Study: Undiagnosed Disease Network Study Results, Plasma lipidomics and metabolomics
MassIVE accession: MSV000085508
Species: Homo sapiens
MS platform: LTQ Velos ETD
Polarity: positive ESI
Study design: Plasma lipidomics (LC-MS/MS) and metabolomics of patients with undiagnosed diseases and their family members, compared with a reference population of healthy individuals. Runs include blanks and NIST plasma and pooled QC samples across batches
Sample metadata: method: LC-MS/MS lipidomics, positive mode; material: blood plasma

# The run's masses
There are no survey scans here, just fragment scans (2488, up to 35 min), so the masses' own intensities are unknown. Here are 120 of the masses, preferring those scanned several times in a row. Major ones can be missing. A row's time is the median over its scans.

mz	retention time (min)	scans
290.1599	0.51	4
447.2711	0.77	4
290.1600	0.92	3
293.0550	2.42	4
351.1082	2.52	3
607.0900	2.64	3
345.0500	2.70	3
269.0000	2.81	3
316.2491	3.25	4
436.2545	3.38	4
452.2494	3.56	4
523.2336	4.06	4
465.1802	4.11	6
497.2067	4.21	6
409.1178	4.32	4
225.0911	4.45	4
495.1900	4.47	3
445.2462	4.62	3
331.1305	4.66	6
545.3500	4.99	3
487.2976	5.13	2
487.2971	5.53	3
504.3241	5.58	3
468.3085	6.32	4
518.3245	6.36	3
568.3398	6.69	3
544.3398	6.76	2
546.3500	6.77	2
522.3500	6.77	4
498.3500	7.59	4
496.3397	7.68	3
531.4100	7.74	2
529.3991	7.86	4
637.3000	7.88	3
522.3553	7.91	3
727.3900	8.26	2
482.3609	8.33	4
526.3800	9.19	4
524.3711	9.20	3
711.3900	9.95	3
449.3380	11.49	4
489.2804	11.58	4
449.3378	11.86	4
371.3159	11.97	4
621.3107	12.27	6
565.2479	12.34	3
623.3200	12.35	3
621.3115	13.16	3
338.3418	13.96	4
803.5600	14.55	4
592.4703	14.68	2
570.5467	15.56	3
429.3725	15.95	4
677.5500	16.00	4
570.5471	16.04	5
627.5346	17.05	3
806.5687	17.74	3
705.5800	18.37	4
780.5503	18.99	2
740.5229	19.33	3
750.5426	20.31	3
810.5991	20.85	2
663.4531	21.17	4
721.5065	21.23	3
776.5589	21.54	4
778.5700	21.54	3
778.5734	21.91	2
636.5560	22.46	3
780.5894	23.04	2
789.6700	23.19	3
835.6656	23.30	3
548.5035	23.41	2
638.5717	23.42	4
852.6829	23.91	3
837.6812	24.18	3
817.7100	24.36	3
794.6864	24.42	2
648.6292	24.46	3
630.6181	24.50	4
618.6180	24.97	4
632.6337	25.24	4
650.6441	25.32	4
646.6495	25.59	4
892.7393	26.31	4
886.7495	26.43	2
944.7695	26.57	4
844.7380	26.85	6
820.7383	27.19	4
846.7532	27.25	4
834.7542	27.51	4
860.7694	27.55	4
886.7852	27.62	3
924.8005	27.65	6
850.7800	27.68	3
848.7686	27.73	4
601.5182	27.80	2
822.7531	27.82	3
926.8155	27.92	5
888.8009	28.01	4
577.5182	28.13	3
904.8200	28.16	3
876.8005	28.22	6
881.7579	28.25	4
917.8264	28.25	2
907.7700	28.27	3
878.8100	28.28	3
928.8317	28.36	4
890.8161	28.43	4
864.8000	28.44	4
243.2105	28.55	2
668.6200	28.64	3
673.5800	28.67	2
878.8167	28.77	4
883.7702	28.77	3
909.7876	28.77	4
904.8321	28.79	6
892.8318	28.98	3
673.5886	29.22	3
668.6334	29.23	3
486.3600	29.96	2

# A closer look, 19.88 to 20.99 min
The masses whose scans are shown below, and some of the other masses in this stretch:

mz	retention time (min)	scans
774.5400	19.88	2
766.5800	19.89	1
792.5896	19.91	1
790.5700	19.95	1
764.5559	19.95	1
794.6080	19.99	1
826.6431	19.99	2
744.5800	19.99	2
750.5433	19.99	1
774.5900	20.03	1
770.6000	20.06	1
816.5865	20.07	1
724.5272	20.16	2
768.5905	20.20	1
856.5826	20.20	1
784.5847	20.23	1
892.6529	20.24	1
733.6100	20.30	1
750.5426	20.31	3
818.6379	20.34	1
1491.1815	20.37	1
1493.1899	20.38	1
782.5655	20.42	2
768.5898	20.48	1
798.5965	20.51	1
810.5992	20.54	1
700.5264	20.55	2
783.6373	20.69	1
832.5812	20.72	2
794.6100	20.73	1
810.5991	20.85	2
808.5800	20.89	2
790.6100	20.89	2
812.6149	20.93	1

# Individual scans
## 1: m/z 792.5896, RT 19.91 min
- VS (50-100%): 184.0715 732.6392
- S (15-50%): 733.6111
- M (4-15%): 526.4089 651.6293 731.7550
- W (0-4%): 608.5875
Ion formula probably C46H83NO7P+. Much of the strong signal is not assigned to this ion.

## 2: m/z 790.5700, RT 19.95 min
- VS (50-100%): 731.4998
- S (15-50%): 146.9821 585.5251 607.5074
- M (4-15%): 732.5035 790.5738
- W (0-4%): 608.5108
C44H82NNaO7P+; most likely C44H82NO7P as [M+Na]+. No structure assigned. Likely class: Glycerophospholipids.
Peaks:
146.9821: C2H5NaO4P+
585.5251: C39H69O3+
731.4998: C41H73NaO7P+
790.5738: precursor

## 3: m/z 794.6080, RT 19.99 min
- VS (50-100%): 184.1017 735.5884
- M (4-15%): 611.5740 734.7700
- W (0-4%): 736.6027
Ion formula probably C46H85NO7P+. A better scan would help confirm this.
Peaks:
611.5740: C42H75O2+

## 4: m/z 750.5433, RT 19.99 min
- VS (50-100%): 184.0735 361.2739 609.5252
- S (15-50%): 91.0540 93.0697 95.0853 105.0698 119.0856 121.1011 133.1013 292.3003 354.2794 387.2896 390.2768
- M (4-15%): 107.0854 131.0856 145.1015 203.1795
The ion is C43H77NO7P+. Likely class: Glycerophospholipids.
Peaks:
91.0540: C7H7+
93.0697: C7H9+
95.0853: C7H11+
105.0698: C8H9+
107.0854: C8H11+
119.0856: C9H11+
121.1011: C9H13+
131.0856: C10H11+
133.1013: C10H13+
145.1015: C11H13+
184.0735: C5H15NO4P+
203.1795: C15H23+
292.3003: C20H38N+
354.2794: C24H36NO+
361.2739: C23H37O3+
387.2896: C25H39O3+
390.2768: C20H41NO4P+
609.5252: C41H69O3+

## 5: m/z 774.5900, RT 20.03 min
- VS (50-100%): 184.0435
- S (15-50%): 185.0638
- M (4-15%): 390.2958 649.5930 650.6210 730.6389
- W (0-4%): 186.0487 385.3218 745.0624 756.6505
Ion formula probably C46H80NO8+. A better scan would help confirm this.

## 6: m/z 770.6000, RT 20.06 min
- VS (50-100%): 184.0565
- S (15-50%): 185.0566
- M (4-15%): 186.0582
Ion formula probably C44H83NO7P+. What was isolated is the M+2 isotope of that ion.

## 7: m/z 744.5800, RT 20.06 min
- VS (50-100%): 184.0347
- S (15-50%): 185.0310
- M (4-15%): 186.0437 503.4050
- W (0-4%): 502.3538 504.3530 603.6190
Ion formula probably C42H81NO7P+. What was isolated is the M+2 isotope of that ion.

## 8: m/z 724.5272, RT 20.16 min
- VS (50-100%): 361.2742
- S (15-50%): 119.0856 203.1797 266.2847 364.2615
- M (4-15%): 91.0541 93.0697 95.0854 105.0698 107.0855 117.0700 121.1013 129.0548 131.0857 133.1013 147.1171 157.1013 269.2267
The ion is C41H75NO7P+. Likely class: Glycerophospholipids.
Peaks:
91.0541: C7H7+
93.0697: C7H9+
95.0854: C7H11+
105.0698: C8H9+
107.0855: C8H11+
117.0700: C9H9+
119.0856: C9H11+
121.1013: C9H13+
129.0548: C6H9O3+
131.0857: C10H11+
133.1013: C10H13+
147.1171: C11H15+
157.1013: C12H13+
203.1797: C15H23+
266.2847: C18H36N+
269.2267: C20H29+
361.2742: C23H37O3+
364.2615: C18H39NO4P+

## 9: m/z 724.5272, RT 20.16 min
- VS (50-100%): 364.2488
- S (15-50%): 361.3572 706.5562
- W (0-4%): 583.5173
The ion is C41H75NO7P+. Likely class: Glycerophospholipids. A better scan would help confirm this.
Peaks:
364.2488: C21H34NO4+

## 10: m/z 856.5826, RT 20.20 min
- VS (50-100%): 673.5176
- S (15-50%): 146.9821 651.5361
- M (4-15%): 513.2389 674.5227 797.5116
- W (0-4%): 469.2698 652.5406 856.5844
Tentatively the lipid PC 40:6 (C48H84NO8P, [M+Na]+).
Peaks:
146.9821: C2H5NaO4P+
513.2389: C27H39NaO6P+
651.5361: C43H71O4+
797.5116: C45H75NaO8P+
856.5844: precursor

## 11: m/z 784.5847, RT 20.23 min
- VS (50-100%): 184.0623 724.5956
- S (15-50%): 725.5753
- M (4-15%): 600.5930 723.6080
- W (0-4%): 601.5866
Ion formula probably C44H83NO8P+. A better scan would help confirm this.

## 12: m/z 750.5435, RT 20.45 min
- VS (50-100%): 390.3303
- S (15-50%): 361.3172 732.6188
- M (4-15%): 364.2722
Ion formula probably C43H77NO7P+. A better scan would help confirm this.

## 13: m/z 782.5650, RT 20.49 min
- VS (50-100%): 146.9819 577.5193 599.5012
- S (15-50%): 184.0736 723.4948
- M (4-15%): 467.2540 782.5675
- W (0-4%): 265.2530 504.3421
[M+Na]+ of PC 34:1, C42H82NO8P.
Peaks:
146.9819: C2H5NaO4P+
467.2540: C23H41NaO6P+
723.4948: C39H73NaO8P+
782.5675: precursor

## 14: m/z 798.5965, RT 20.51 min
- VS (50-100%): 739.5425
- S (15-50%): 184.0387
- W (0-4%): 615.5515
Ion formula probably C45H85NO8P+. A better scan would help confirm this. Much of the strong signal is not assigned to this ion.

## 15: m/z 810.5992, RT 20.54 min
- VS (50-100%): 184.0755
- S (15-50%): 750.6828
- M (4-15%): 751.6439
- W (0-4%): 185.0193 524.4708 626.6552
C46H85NO8P+; most likely C46H84NO8P as [M+H]+. No structure assigned. Likely class: Glycerophospholipids.
Peaks:
184.0755: C12H10NO+

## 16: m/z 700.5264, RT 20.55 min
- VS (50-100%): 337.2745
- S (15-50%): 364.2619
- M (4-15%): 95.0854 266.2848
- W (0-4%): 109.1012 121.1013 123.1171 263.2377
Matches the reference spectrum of PE O-34:3: C39H74NO7P, ion [M+H]+. (ether phosphatidylethanolamine).
Peaks:
95.0854: C7H11+
109.1012: C8H13+
121.1013: C9H13+
123.1171: C9H15+
263.2377: C18H31O+
266.2848: C18H36N+
337.2745: C21H37O3+
364.2619: C18H39NO4P+

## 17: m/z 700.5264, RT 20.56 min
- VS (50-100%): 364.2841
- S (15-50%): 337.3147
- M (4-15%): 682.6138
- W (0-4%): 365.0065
Ion formula probably C39H75NO7P+. Likely class: Glycerophospholipids. A better scan would help confirm this.
Peaks:
364.2841: C22H38NO3+

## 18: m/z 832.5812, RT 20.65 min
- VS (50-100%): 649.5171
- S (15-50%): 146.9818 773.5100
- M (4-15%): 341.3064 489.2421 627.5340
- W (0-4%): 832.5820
Tentatively the lipid PC 38:4 (C46H84NO8P, [M+Na]+).
Peaks:
146.9818: C2H5NaO4P+
341.3064: C21H41O3+
773.5100: C43H75NaO8P+
832.5820: precursor

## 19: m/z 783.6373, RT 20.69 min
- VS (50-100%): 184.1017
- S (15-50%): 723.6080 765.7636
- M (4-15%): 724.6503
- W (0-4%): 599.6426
Probably SM 40:3;O2, C45H87N2O6P, as [M+H]+. A better scan would help confirm this.
Peaks:
723.6080: C44H84O5P+

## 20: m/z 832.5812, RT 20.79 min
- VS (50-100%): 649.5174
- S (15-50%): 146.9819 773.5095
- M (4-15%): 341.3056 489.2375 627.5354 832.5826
Tentatively the lipid PC 38:4 (C46H84NO8P, [M+Na]+).
Peaks:
146.9819: C2H5NaO4P+
341.3056: C21H41O3+
489.2375: C25H39NaO6P+
773.5095: C43H75NaO8P+
832.5826: precursor

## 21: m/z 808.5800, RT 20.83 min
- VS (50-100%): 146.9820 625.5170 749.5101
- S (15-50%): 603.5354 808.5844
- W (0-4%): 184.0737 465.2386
Ion formula probably C44H84NNaO8P+. Likely class: Glycerophospholipids.
Peaks:
146.9820: C2H5NaO4P+
603.5354: C39H71O4+
749.5101: C41H75NaO8P+
808.5844: precursor

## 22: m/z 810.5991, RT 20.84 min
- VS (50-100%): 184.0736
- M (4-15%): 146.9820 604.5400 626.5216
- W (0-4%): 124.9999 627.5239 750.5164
C46H85NO8P+; most likely C46H84NO8P as [M+H]+. No structure assigned. Likely class: Glycerophospholipids.
Peaks:
184.0736: C5H15NO4P+

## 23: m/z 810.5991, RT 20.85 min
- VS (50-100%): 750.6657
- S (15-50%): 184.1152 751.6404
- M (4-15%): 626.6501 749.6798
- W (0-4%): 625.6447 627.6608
Ion formula probably C46H85NO8P+. A better scan would help confirm this. Much of the strong signal is not assigned to this ion.

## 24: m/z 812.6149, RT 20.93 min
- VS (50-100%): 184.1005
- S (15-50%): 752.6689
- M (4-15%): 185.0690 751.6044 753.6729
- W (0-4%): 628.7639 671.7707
The ion is C46H87NO8P+. Likely class: Glycerophospholipids. A better scan would help confirm this.

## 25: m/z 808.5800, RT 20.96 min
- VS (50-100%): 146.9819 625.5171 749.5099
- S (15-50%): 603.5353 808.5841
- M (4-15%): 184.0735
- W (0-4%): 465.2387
Ion formula probably C44H84NNaO8P+. Likely class: Glycerophospholipids.
Peaks:
146.9819: C2H5NaO4P+
749.5099: C41H75NaO8P+
808.5841: precursor

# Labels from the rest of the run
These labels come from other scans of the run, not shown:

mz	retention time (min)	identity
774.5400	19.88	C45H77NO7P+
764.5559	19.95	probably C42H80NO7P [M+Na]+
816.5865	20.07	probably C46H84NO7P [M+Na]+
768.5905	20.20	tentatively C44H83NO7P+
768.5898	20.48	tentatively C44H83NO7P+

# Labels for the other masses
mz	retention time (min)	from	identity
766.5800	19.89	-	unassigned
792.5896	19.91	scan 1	tentatively C46H83NO7P+ (the spectrum may be mixed)
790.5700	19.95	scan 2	probably C44H82NO7P [M+Na]+
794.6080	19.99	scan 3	tentatively C46H85NO7P+
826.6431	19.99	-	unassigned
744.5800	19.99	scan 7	perhaps an isotope peak of C42H81NO7P+
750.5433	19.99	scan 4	C43H77NO7P+
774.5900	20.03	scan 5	tentatively C46H80NO8+
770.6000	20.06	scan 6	perhaps an isotope peak of C44H83NO7P+
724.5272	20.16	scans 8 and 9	C41H75NO7P+
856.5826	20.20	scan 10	tentatively PC 40:6, C48H84NO8P [M+Na]+
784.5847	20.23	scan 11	tentatively C44H83NO8P+
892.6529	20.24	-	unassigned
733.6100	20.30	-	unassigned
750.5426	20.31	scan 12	tentatively C43H77NO7P+
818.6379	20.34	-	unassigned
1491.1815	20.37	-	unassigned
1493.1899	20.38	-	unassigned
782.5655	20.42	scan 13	PC 34:1, C42H82NO8P [M+Na]+
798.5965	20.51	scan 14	tentatively C45H85NO8P+ (the spectrum may be mixed)
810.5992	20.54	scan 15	probably C46H84NO8P [M+H]+
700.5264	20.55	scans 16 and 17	putatively PE O-34:3, C39H74NO7P [M+H]+
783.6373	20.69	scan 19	likely SM 40:3;O2, C45H87N2O6P [M+H]+
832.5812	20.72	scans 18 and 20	tentatively PC 38:4, C46H84NO8P [M+Na]+
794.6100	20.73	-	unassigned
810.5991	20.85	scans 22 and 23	probably C46H84NO8P [M+H]+
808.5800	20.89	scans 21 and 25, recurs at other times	tentatively C44H84NNaO8P+ (perhaps background, or a peak's tail)
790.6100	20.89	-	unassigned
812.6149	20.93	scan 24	probably C46H87NO8P+